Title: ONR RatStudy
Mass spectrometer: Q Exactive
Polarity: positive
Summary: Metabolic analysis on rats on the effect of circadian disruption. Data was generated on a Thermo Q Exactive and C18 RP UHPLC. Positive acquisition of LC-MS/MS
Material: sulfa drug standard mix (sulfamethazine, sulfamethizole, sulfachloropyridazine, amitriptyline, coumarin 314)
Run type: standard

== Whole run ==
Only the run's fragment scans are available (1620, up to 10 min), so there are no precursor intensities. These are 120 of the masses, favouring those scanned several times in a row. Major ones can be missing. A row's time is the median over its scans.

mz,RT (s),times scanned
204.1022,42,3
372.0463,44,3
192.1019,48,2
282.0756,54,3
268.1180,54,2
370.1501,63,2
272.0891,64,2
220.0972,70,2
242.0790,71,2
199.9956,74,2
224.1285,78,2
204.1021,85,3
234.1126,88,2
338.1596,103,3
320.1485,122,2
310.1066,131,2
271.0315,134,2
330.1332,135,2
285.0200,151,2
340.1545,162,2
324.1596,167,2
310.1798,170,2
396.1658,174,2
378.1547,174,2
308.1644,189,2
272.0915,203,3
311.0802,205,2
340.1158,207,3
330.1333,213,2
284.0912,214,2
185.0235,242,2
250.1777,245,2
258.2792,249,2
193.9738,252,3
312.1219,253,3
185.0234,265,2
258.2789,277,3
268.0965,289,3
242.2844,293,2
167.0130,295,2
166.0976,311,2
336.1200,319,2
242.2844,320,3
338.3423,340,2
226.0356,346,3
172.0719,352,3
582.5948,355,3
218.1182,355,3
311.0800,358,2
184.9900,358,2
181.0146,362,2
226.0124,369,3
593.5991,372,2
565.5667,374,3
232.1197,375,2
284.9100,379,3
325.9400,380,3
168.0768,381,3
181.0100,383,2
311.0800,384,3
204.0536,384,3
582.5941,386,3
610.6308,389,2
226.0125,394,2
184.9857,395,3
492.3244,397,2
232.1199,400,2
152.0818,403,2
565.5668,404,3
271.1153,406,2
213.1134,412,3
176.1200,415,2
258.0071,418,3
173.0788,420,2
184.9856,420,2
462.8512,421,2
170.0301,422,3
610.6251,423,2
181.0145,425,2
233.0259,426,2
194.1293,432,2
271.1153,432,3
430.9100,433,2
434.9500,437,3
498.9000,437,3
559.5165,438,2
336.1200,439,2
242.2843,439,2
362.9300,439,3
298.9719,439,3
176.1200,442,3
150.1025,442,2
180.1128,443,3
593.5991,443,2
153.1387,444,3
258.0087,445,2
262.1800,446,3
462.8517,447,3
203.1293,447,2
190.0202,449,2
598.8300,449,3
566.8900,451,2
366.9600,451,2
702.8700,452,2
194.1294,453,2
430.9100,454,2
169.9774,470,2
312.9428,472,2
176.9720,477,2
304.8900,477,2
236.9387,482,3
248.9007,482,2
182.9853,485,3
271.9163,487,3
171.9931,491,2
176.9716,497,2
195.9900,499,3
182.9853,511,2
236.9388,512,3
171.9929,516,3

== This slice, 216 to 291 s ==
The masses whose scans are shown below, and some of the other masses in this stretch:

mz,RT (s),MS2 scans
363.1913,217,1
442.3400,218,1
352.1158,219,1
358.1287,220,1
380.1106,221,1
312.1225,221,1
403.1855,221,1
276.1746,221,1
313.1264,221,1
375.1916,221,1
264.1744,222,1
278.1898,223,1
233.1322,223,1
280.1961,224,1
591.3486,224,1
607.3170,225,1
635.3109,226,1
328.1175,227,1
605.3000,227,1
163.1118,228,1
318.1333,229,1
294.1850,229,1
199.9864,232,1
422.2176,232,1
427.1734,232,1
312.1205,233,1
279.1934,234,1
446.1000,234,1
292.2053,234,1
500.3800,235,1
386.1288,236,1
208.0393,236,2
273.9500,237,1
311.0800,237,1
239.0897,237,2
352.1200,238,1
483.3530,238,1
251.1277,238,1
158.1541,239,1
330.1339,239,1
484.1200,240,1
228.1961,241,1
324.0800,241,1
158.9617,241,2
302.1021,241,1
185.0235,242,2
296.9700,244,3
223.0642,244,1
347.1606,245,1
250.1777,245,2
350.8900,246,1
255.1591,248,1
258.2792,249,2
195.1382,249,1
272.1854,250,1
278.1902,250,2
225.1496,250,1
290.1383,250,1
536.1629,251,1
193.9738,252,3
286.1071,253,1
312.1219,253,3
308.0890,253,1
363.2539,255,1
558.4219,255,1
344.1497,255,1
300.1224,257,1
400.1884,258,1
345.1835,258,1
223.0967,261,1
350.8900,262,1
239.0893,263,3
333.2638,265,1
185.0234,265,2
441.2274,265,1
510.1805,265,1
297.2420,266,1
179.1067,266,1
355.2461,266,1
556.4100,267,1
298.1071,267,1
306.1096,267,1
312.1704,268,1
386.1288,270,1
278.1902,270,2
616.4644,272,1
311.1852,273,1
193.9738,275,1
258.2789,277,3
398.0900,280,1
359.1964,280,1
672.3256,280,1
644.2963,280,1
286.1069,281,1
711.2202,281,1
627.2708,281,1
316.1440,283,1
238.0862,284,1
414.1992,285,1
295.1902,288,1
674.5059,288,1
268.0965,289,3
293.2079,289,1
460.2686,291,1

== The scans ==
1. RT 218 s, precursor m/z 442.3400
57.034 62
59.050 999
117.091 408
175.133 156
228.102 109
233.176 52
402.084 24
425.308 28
[M+NH4]+ of C21H44O8, probably PPG (7), CC(O)COC(C)COC(C)COC(C)COC(C)COC(C)COC(C)CO. Likely class: Organooxygen compounds.
Structure candidates for C21H44O8 [M+NH4]+, most likely first:
  PPG (7), CC(O)COC(C)COC(C)COC(C)COC(C)COC(C)COC(C)CO: 85%
  CC(O)COCC(C)OCC(C)OCC(C)OCC(C)OCC(C)OCC(C)O: 3%
  none of these: 12%
Assigned peaks:
  57.034 = C3H5O+
  59.050 = C3H7O+
  117.091 = C6H13O2+
  175.133 = C9H19O3+
  233.176 = C12H25O4+

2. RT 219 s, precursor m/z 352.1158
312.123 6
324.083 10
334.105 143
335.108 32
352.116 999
Likely formula C18H19NO5 ([M+Na]+, ion C18H19NNaO5+).
Assigned peaks:
  324.083 = C16H15NNaO5+ (C2H4 lost)
  334.105 = C18H17NNaO4+ (H2O lost)
  352.116 = C18H19NNaO5+ (precursor)

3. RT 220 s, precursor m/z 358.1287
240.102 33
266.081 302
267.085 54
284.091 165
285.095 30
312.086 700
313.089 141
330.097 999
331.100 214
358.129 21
Likely formula C19H19NO6 ([M+H]+, ion C19H20NO6+).
Structure candidates for C19H19NO6 [M+H]+, most likely first:
  CCOC(=O)c1cn2c(cc1=O)-c1cc3c(cc1CC2)OCC(O)CO3: 10%
  none of these: 90%
Assigned peaks:
  266.081 = C16H12NO3+ (C3H8O3 lost)
  284.091 = C16H14NO4+ (C3H6O2 lost)
  312.086 = C17H14NO5+ (C2H6O lost)
  330.097 = C17H16NO6+ (C2H4 lost)
  358.129 = C19H20NO6+ (precursor)

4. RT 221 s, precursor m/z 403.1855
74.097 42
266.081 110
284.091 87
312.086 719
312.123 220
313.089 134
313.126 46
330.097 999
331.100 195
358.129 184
Losses from the precursor: C2H7N to 358.129, C3H9NO2 to 312.123. No confident formula. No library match.

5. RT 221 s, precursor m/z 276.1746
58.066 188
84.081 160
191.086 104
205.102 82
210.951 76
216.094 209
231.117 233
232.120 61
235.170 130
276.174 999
[M+H]+ of C20H21N, probably cyclobenzaprine, CN(C)CCC=C1c2ccccc2C=Cc2ccccc21. Likely class: Dibenzocycloheptenes.
Structure candidates for C20H21N [M+H]+, most likely first:
  cyclobenzaprine, CN(C)CCC=C1c2ccccc2C=Cc2ccccc21: 72%
  none of these: 28%
Assigned peaks:
  58.066 = C3H8N+ dimethyliminium
  84.081 = C5H10N+ (C15H12 lost)
  191.086 = C15H11+ (C5H11N lost)
  205.102 = C16H13+ (piece *C=C1c2ccccc2C=Cc2ccccc21)
  231.117 = C18H15+ (C2H7N lost)
  276.174 = C20H22N+ (precursor)

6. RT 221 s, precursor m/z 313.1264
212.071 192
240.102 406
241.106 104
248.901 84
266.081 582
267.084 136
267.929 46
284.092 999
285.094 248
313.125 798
Likely formula C18H17NO4 ([M+H]+, ion C18H18NO4+). The selected precursor is its M+1 isotope peak.

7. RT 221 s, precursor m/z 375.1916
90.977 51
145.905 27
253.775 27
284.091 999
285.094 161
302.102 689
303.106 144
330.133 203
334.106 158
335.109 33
Ion formula probably C20H27N2O5+. Much of the strong signal is not assigned to this ion.

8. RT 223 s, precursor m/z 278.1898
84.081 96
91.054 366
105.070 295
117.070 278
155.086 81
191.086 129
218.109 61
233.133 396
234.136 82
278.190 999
Putatively Amitriptyline (C20H23N, [M+H]+): CN(C)CCC=C1c2ccccc2CCc2ccccc21. Class: Benzenoids > Dibenzocycloheptenes.
Assigned peaks:
  84.081 = C5H10N+ (C15H14 lost)
  91.054 = C7H7+ benzyl/tropylium
  105.070 = C8H9+ (C12H15N lost)
  117.070 = C9H9+ (C11H15N lost)
  155.086 = C12H11+ (C8H13N lost)
  191.086 = C15H11+ (C5H13N lost)
  233.133 = C18H17+ (C2H7N lost)
  278.190 = C20H24N+ (precursor)

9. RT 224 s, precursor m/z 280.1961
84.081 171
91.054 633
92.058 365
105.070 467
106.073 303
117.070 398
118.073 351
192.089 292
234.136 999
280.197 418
No confident formula. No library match.

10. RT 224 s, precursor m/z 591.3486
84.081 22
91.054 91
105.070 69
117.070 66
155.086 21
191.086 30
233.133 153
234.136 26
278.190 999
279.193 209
Fragments with one fitting formula: 105.070 C8H9+, 91.054 C7H7+. No confident formula. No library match.

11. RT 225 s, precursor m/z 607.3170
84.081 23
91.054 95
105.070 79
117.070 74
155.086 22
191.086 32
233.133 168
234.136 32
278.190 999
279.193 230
Ion formula probably C33H43N4O7+. A better scan would help confirm this.
Assigned peaks:
  91.054 = C7H7+
  105.070 = C8H9+
  117.070 = C9H9+
  233.133 = C18H17+
  278.190 = C20H24N+

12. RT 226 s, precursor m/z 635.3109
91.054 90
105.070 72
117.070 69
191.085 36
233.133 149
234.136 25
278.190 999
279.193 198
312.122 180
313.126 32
Fragments with one fitting formula: 105.070 C8H9+, 91.054 C7H7+. No confident formula. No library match.

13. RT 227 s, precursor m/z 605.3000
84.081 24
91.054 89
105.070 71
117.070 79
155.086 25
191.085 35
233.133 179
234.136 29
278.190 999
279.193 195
Ion formula probably C33H41N4O7+. A better scan would help confirm this.
Assigned peaks:
  91.054 = C7H7+
  105.070 = C8H9+
  117.070 = C9H9+
  233.133 = C18H17+
  278.190 = C20H24N+

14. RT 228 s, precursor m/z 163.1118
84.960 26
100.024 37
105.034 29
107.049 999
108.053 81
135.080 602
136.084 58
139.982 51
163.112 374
Likely formula C11H14O ([M+H]+, ion C11H15O+).
Assigned peaks:
  107.049 = C7H7O+ (C4H8 lost)
  135.080 = C9H11O+ (C2H4 lost)
  163.112 = C11H15O+ (precursor)

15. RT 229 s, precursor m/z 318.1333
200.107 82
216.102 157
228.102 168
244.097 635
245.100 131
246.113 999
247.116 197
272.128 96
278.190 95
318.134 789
Likely formula C17H19NO5 ([M+H]+, ion C17H20NO5+).
Assigned peaks:
  200.107 = C13H14NO+ (C4H6O4 lost)
  216.102 = C13H14NO2+ (C4H6O3 lost)
  228.102 = C14H14NO2+ (C3H6O3 lost)
  244.097 = C14H14NO3+ (C3H6O2 lost)
  246.113 = C14H16NO3+ (C3H4O2 lost)
  272.128 = C16H18NO3+ (CH2O2 lost)
  318.134 = C17H20NO5+ (precursor)

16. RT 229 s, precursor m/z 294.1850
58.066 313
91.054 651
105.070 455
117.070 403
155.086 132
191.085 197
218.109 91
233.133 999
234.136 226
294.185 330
[M+H]+ of C20H23NO, probably Amitriptylinoxide, C[N+](C)([O-])CCC=C1c2ccccc2CCc2ccccc21. Likely class: Dibenzocycloheptenes.
Structure candidates for C20H23NO [M+H]+, most likely first:
  Amitriptylinoxide, C[N+](C)([O-])CCC=C1c2ccccc2CCc2ccccc21: 83%
  none of these: 17%
Assigned peaks:
  58.066 = C3H8N+ dimethyliminium
  91.054 = C7H7+ benzyl/tropylium
  105.070 = C8H9+ (C12H15NO lost)
  117.070 = C9H9+ (C11H15NO lost)
  155.086 = C12H11+ (C8H13NO lost)
  191.085 = C15H11+ (C5H13NO lost)
  233.133 = C18H17+ (piece *CCC=C1c2ccccc2CCc2ccccc21)
  294.185 = C20H24NO+ (precursor)

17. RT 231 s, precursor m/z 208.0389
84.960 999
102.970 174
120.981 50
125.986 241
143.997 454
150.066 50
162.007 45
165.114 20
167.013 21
Reads as calcium adduct ion (CaC7H10N3O2+).

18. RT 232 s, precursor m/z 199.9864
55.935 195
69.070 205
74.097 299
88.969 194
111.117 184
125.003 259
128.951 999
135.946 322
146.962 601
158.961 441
Likely inorganic or metal-containing ion.

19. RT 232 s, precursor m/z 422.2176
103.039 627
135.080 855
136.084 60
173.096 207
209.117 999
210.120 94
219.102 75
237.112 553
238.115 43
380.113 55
Likely formula C22H28O7 ([M+NH4]+, ion C22H32NO7+). Likely class: Benzene and substituted derivatives.
Structure candidates for C22H28O7 [M+NH4]+, most likely first:
  CC(C)(c1ccc(OCC(O)CO)cc1)c1ccc(OCC(O)COC=O)cc1 (in silico): 19%
  CC(C)(c1ccc(OCC(O)CO)cc1)c1ccc(OCC(CO)OC=O)cc1 (in silico): 3%
  none of these: 78%
Assigned peaks:
  103.039 = C4H7O3+
  135.080 = C9H11O+
  173.096 = C12H13O+
  209.117 = C12H17O3+
  219.102 = C13H15O3+
  237.112 = C13H17O4+ (C9H15NO3 lost)

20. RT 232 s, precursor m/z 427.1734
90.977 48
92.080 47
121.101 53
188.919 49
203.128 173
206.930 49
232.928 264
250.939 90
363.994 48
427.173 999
Elutes with scan 19, and the two masses fit one molecule, C22H28O7, as [M+NH4]+ there and [M+Na]+ here. That would make the ion C22H28NaO7+.

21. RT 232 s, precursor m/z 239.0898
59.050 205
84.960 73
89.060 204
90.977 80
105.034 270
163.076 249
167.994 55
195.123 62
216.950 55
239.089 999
[M+Na]+ of C10H16O5; best candidate, uncertain: Lactone G (AA-DEG), O=C1CCCCC(=O)OCCOCCO1. Another ion of the same compound would help confirm this.
Assigned peaks:
  59.050 = C3H7O+ (C7H9NaO4 lost)
  89.060 = C4H9O2+ (C6H7NaO3 lost)
  105.034 = C7H5O+
  163.076 = C10H11O2+
  239.089 = C10H16NaO5+ (precursor)

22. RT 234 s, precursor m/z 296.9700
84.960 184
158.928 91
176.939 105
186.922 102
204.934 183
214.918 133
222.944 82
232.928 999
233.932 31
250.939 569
Likely inorganic or metal-containing ion.

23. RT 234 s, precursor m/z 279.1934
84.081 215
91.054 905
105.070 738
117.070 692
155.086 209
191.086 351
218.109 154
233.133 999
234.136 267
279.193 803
Ion formula probably C20H24N+. The selected precursor is its M+1 isotope peak.

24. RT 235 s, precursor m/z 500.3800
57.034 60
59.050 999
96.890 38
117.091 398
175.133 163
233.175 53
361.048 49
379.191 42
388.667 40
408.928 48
[M+NH4]+ of C24H50O9, probably PPG (8), CC(O)COC(C)COC(C)COC(C)COC(C)COC(C)COC(C)COC(C)CO. Likely class: Organooxygen compounds.
Structure candidates for C24H50O9 [M+NH4]+, most likely first:
  PPG (8), CC(O)COC(C)COC(C)COC(C)COC(C)COC(C)COC(C)COC(C)CO: 71%
  CC(O)COC(C)COC(C)COC(C)COCC(C)OCC(C)OCC(C)OCC(C)O: 6%
  none of these: 23%
Assigned peaks:
  57.034 = C3H5O+
  59.050 = C3H7O+
  117.091 = C6H13O2+
  175.133 = C9H19O3+
  233.175 = C12H25O4+

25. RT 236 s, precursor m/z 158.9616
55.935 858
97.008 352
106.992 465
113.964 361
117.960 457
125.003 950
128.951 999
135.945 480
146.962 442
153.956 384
Likely salt cluster ion.

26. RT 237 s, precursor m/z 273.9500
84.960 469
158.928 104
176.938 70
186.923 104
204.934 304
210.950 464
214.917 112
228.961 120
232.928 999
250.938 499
Likely inorganic or metal-containing ion.

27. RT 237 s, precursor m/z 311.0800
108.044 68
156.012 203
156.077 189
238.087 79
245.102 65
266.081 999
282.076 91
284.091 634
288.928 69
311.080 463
[M+H]+ of C12H14N4O4S; best candidate, uncertain: Sulfadimethoxine, COc1cc(NS(=O)(=O)c2ccc(N)cc2)nc(OC)n1. Likely class: Benzene and substituted derivatives.
Structure candidates for C12H14N4O4S [M+H]+, most likely first:
  Sulfadimethoxine, COc1cc(NS(=O)(=O)c2ccc(N)cc2)nc(OC)n1: 54%
  sulphamoprine, COc1cc(OC)nc(NS(=O)(=O)c2ccc(N)cc2)n1: 21%
  Sulfadoxine, COc1ncnc(NS(=O)(=O)c2ccc(N)cc2)c1OC: 10%
  none of these: 15%
Assigned peaks:
  108.044 = C6H6NO+
  156.012 = C6H6NO2S+ (C6H9N3O2 lost)
  156.077 = C6H10N3O2+ (C6H5NO2S lost)
  245.102 = C12H13N4O2+ (H2O2S lost)
  311.080 = C12H15N4O4S+ (precursor)

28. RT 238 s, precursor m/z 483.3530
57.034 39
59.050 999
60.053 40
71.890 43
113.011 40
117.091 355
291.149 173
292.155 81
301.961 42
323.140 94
Appears at about the same time as scan 24, and the two masses fit one molecule, C24H50O9, as [M+NH4]+ there and [M+H]+ here. Neutral formula C24H50O9 ([M+H]+); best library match PPG (8), SMILES CC(O)COC(C)COC(C)COC(C)COC(C)COC(C)COC(C)COC(C)CO. Compound class: Organic oxygen compounds > Organooxygen compounds.
Assigned peaks:
  57.034 = C3H5O+
  59.050 = C3H7O+
  117.091 = C6H13O2+

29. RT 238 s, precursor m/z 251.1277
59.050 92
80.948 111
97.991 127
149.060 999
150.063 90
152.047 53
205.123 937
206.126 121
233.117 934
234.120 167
Likely formula C14H18O4 ([M+H]+, ion C14H19O4+). Likely class: Organooxygen compounds.
Structure candidates for C14H18O4 [M+H]+, most likely first:
  5-(4-ethoxyphenyl)-3-methyl-5-oxopentanoic acid, CCOc1ccc(C(=O)CC(C)CC(=O)O)cc1: 22%
  6-(4-ethoxyphenyl)-6-oxohexanoic acid, CCOc1ccc(C(=O)CCCCC(=O)O)cc1: 17%
  none of these: 61%
Assigned peaks:
  59.050 = C3H7O+ (C11H12O3 lost)
  149.060 = C9H9O2+ (C5H10O2 lost)
  205.123 = C13H17O2+ (CH2O2 lost)
  233.117 = C14H17O3+ (H2O lost)

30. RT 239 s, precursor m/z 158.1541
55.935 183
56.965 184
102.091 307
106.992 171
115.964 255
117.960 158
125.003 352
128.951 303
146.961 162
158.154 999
Likely formula C9H19NO ([M+H]+, ion C9H20NO+). Much of the strong signal is not assigned to this ion.

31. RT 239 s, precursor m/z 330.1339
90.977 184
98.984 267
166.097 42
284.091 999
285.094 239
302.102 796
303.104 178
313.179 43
Likely formula C18H19NO5 ([M+H]+, ion C18H20NO5+).
Assigned peaks:
  284.091 = C16H14NO4+ (C2H6O lost)
  302.102 = C16H16NO5+ (C2H4 lost)

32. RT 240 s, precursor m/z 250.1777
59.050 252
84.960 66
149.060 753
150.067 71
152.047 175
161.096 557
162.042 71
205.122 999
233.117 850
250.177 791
The ion is C13H25NNaO2+. Another ion of the same compound would help confirm this. Much of the strong signal is not assigned to this ion.

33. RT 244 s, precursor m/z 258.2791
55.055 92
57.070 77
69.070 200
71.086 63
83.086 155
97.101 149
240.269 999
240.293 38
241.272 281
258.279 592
Likely formula C16H35NO ([M+H]+, ion C16H36NO+).
Structure candidates for C16H35NO [M+H]+, most likely first:
  1-aminohexadecan-2-ol, CCCCCCCCCCCCCCC(O)CN: 22%
  CCCCCCCCCCCCC(O)CCCN (in silico): 3%
  none of these: 75%
Assigned peaks:
  55.055 = C4H7+
  57.070 = C4H9+
  69.070 = C5H9+
  71.086 = C5H11+ (C11H25NO lost)
  83.086 = C6H11+
  97.101 = C7H13+
  240.269 = C16H34N+ (H2O lost)
  258.279 = C16H36NO+ (precursor)

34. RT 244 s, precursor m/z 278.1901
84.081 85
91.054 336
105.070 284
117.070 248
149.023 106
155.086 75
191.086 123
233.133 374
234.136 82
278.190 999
The ion is C20H24N+. Likely class: Dibenzocycloheptenes.
Assigned peaks:
  84.081 = C5H10N+ (C15H14 lost)
  91.054 = C7H7+ (C13H17N lost)
  105.070 = C8H9+ (C12H15N lost)
  117.070 = C9H9+ (C11H15N lost)
  155.086 = C12H11+ (C8H13N lost)
  191.086 = C15H11+ (C5H13N lost)
  233.133 = C18H17+ (C2H7N lost)
  278.190 = C20H24N+ (precursor)

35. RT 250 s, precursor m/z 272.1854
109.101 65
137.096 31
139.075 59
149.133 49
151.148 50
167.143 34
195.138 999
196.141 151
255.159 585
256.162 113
The ion is C14H26NO4+.
Assigned peaks:
  109.101 = C8H13+ (C6H13NO4 lost)
  139.075 = C8H11O2+ (C6H15NO2 lost)
  149.133 = C11H17+ (C3H9NO4 lost)
  151.148 = C11H19+ (C3H7NO4 lost)
  195.138 = C12H19O2+ (C2H7NO2 lost)
  255.159 = C14H23O4+ (NH3 lost)

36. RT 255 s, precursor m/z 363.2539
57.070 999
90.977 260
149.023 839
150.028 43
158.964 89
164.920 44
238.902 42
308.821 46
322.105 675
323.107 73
Likely formula C22H34O4 ([M+H]+, ion C22H35O4+). Likely class: Benzene and substituted derivatives.
Structure candidates for C22H34O4 [M+H]+, most likely first:
  Diisoheptyl phthalate, CC(C)CCCCOC(=O)c1ccccc1C(=O)OCCCCC(C)C: 33%
  Diheptyl phthalate, CCCCCCCOC(=O)c1ccccc1C(=O)OCCCCCCC: 11%
  bis(4,4-dimethylpentyl) benzene-1,2-dicarboxylate, CC(C)(C)CCCOC(=O)c1ccccc1C(=O)OCCCC(C)(C)C: 4%
  none of these: 52%
Assigned peaks:
  57.070 = C4H9+
  149.023 = C8H5O3+

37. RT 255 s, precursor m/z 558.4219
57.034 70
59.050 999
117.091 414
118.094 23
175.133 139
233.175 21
C27H56O10, seen as [M+NH4]+; assigned to PPG (9), CC(O)COC(C)COC(C)COC(C)COC(C)COC(C)COC(C)COC(C)COC(C)CO. Likely class: Organooxygen compounds.
Structure candidates for C27H56O10 [M+NH4]+, most likely first:
  PPG (9), CC(O)COC(C)COC(C)COC(C)COC(C)COC(C)COC(C)COC(C)COC(C)CO: 97%
  none of these: 3%
Assigned peaks:
  57.034 = C3H5O+
  59.050 = C3H7O+
  117.091 = C6H13O2+
  175.133 = C9H19O3+

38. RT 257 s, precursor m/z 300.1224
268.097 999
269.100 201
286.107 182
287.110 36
Likely formula C17H17NO4 ([M+H]+, ion C17H18NO4+). Likely class: Coumarins and derivatives.
Structure candidates for C17H17NO4 [M+H]+, most likely first:
  COC(=O)c1cc2cc3c4c(c2oc1=O)CCCN4CCC3 (in silico): 20%
  none of these: 80%
Assigned peaks:
  268.097 = C16H14NO3+ (CH4O lost)
  286.107 = C16H16NO4+ (CH2 lost)

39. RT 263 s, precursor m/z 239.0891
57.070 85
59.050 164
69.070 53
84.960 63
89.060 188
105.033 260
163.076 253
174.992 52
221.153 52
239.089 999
The ion is C10H16NaO5+. Another ion of the same compound would help confirm this.
Assigned peaks:
  57.070 = C4H9+ (C6H7NaO5 lost)
  59.050 = C3H7O+ (C7H9NaO4 lost)
  69.070 = C5H9+ (C5H7NaO5 lost)
  89.060 = C4H9O2+ (C6H7NaO3 lost)
  105.033 = C7H5O+
  163.076 = C10H11O2+
  239.089 = C10H16NaO5+ (precursor)

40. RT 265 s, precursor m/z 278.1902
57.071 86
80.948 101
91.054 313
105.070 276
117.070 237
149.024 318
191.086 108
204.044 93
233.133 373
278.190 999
The ion is C20H24N+. Likely class: Dibenzocycloheptenes.
Assigned peaks:
  57.071 = C4H9+
  91.054 = C7H7+ (C13H17N lost)
  105.070 = C8H9+ (C12H15N lost)
  117.070 = C9H9+ (C11H15N lost)
  191.086 = C15H11+ (C5H13N lost)
  233.133 = C18H17+ (C2H7N lost)
  278.190 = C20H24N+ (precursor)

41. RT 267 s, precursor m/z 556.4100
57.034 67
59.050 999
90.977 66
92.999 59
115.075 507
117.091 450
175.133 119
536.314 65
Likely formula C27H54O10 ([M+NH4]+, ion C27H58NO10+). Likely class: Organooxygen compounds.
Structure candidates for C27H54O10 [M+NH4]+, most likely first:
  CC(O)COC(C)COC(C)COC(C)COC(C)COC(C)COC(C)COC(C)COCC1CO1 (in silico): 11%
  CC(CO)OCC(C)OCC(C)OCC(C)OCC(C)OCC(C)OCC(C)OCC(C)OCC1CO1 (in silico): 3%
  none of these: 86%
Assigned peaks:
  57.034 = C3H5O+
  59.050 = C3H7O+
  115.075 = C6H11O2+
  117.091 = C6H13O2+
  175.133 = C9H19O3+

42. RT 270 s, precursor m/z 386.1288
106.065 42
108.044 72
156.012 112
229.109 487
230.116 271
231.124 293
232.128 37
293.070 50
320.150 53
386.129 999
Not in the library, but it fragments like Sulfapyrazole (Cc1cc(NS(=O)(=O)c2ccc(N)cc2)n(-c2ccccc2)n1) offset by +57.0215 = +C2H3NO. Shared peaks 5, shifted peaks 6. Ion C18H20N5O3S+, neutral C18H19N5O3S. Treat the relationship as a lead only.
Assigned peaks:
  106.065 = C7H8N+
  108.044 = C6H6NO+
  156.012 = C6H6NO2S+
  229.109 = C12H13N4O+ (C6H7NO2S lost)
  231.124 = C12H15N4O+ (C6H5NO2S lost)
  293.070 = C12H13N4O3S+ (C6H7N lost)
  386.129 = C18H20N5O3S+ (precursor)

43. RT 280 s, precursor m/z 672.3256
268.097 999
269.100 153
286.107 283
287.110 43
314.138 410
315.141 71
Candidate ion formulas, none certain: C32H50NO14+, score 0.16. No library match.

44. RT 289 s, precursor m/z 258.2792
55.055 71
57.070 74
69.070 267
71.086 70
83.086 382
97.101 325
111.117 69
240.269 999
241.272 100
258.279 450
Likely formula C16H35NO ([M+H]+, ion C16H36NO+).
Structure candidates for C16H35NO [M+H]+, most likely first:
  1-aminohexadecan-2-ol, CCCCCCCCCCCCCCC(O)CN: 22%
  CCCCCCCCCCCCC(O)CCCN (in silico): 3%
  none of these: 75%
Assigned peaks:
  55.055 = C4H7+
  57.070 = C4H9+
  69.070 = C5H9+
  71.086 = C5H11+ (C11H25NO lost)
  83.086 = C6H11+
  97.101 = C7H13+
  111.117 = C8H15+
  240.269 = C16H34N+ (H2O lost)
  258.279 = C16H36NO+ (precursor)

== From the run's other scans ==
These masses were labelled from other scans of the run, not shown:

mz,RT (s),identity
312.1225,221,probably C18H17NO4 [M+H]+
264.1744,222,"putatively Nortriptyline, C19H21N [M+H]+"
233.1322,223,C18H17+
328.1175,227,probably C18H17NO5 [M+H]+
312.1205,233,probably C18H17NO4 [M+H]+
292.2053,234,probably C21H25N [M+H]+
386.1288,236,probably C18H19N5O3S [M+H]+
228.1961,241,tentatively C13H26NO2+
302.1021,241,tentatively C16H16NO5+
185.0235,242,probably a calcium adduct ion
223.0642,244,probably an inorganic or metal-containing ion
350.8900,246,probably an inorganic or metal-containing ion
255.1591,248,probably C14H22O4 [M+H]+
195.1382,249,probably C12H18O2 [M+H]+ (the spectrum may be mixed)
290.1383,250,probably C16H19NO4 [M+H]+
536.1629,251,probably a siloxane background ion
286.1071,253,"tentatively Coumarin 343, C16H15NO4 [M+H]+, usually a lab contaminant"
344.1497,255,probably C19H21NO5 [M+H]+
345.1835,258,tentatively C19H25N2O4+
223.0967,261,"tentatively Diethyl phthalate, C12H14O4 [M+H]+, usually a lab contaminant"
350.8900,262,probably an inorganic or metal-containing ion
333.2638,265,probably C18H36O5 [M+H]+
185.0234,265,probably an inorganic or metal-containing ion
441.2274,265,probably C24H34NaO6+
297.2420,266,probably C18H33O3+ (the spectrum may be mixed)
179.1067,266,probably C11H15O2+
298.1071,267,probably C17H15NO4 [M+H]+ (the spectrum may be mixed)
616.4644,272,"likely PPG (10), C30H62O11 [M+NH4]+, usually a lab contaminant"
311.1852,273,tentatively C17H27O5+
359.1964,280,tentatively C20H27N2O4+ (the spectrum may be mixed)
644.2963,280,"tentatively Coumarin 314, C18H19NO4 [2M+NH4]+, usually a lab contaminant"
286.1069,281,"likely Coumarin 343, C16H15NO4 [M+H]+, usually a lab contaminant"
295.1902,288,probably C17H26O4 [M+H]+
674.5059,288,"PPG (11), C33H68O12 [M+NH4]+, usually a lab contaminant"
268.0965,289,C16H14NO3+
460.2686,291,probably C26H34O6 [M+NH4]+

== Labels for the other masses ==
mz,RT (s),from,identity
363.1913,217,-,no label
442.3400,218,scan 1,"likely PPG (7), C21H44O8 [M+NH4]+, usually a lab contaminant"
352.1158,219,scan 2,probably C18H19NO5 [M+Na]+
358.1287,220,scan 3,probably C19H19NO6 [M+H]+
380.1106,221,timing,probably [M+Na]+ of the molecule that gives 358.1287 (C19H19NO6)
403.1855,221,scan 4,no label
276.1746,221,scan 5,"likely cyclobenzaprine, C20H21N [M+H]+"
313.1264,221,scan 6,perhaps an isotope peak of C18H18NO4+
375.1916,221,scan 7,tentatively C20H27N2O5+ (the spectrum may be mixed)
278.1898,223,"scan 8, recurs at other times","putatively Amitriptyline, C20H23N [M+H]+ (perhaps background, or a peak's tail)"
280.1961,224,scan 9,no label
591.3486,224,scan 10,no label
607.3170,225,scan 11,tentatively C33H43N4O7+
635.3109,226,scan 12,no label
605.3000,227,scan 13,tentatively C33H41N4O7+
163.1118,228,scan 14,probably C11H14O [M+H]+
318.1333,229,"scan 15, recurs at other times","probably C17H19NO5 [M+H]+ (perhaps background, or a peak's tail)"
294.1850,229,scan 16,"likely Amitriptylinoxide, C20H23NO [M+H]+"
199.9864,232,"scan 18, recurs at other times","probably an inorganic or metal-containing ion (perhaps background, or a peak's tail)"
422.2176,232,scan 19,probably C22H28O7 [M+NH4]+
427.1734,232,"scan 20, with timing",probably [M+Na]+ of the molecule that gives 422.2176 (C22H28O7)
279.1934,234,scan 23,perhaps an isotope peak of C20H24N+
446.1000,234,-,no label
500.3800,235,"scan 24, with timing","probably [M+NH4]+ of the molecule that gives 483.3530 (putatively PPG (8)), usually a lab contaminant"
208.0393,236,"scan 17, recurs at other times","probably a calcium adduct ion (perhaps background, or a peak's tail)"
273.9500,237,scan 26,probably an inorganic or metal-containing ion
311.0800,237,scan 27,"tentatively Sulfadimethoxine, C12H14N4O4S [M+H]+, often an added standard"
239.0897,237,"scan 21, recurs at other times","tentatively Lactone G (AA-DEG), C10H16O5 [M+Na]+, usually a lab contaminant (perhaps background, or a peak's tail)"
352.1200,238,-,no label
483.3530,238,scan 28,"putatively PPG (8), C24H50O9 [M+H]+, usually a lab contaminant"
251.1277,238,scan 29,probably C14H18O4 [M+H]+
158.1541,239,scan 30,probably C9H19NO [M+H]+ (the spectrum may be mixed)
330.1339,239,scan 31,probably C18H19NO5 [M+H]+
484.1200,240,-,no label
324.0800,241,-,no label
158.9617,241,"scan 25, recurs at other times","probably a salt cluster ion (perhaps background, or a peak's tail)"
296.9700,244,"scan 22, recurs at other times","probably an inorganic or metal-containing ion (perhaps background, or a peak's tail)"
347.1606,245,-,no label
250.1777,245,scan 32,probably C13H25NNaO2+ (the spectrum may be mixed)
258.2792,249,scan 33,probably C16H35NO [M+H]+
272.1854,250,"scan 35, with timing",probably [M+NH4]+ of the molecule that gives 255.1591 (C14H22O4)
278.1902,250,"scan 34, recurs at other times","C20H24N+ (perhaps background, or a peak's tail)"
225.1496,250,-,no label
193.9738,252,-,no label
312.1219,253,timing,probably [M+Na]+ of the molecule that gives 290.1383 (C16H19NO4)
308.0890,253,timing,"probably [M+Na]+ of the molecule that gives 286.1071 (tentatively Coumarin 343), usually a lab contaminant"
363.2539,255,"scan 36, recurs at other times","probably C22H34O4 [M+H]+ (perhaps background, or a peak's tail)"
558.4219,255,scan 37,"PPG (9), C27H56O10 [M+NH4]+, usually a lab contaminant"
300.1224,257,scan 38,probably C17H17NO4 [M+H]+
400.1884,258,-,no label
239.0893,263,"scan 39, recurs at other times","probably C10H16NaO5+ (perhaps background, or a peak's tail)"
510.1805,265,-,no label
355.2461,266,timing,probably [M+Na]+ of the molecule that gives 333.2638 (C18H36O5)
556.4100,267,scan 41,probably C27H54O10 [M+NH4]+
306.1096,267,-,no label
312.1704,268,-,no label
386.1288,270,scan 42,C18H20N5O3S+
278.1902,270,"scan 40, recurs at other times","C20H24N+ (perhaps background, or a peak's tail)"
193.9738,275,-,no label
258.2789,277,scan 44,probably C16H35NO [M+H]+
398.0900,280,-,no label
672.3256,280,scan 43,no label
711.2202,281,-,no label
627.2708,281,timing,"probably [2M+H]+ of the molecule that gives 644.2963 (tentatively Coumarin 314), usually a lab contaminant"
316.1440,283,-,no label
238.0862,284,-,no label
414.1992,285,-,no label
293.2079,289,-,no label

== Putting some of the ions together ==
- At 220 s, 2 masses probably come from one molecule, C19H19NO6: 358.1287 [M+H]+ and 380.1106 [M+Na]+.
- At 232 s, 2 masses probably come from one molecule, C22H28O7: 422.2176 [M+NH4]+ and 427.1734 [M+Na]+.
- At 238 s, 2 masses probably come from one molecule, putatively PPG (8) (C24H50O9), usually a lab contaminant: 483.3530 [M+H]+ and 500.3800 [M+NH4]+.
- At 248 s, 2 masses probably come from one molecule, C14H22O4: 255.1591 [M+H]+ and 272.1854 [M+NH4]+.
- At 250 s, 2 masses probably come from one molecule, C16H19NO4: 290.1383 [M+H]+ and 312.1219 [M+Na]+.
- At 253 s, 2 masses probably come from one molecule, tentatively Coumarin 343 (C16H15NO4), usually a lab contaminant: 286.1071 [M+H]+ and 308.0890 [M+Na]+.
- At 265 s, 2 masses probably come from one molecule, C18H36O5: 333.2638 [M+H]+ and 355.2461 [M+Na]+.
- At 280 s, 2 masses probably come from one molecule, tentatively Coumarin 314 (C18H19NO4), usually a lab contaminant: 644.2963 [2M+NH4]+ and 627.2708 [2M+H]+.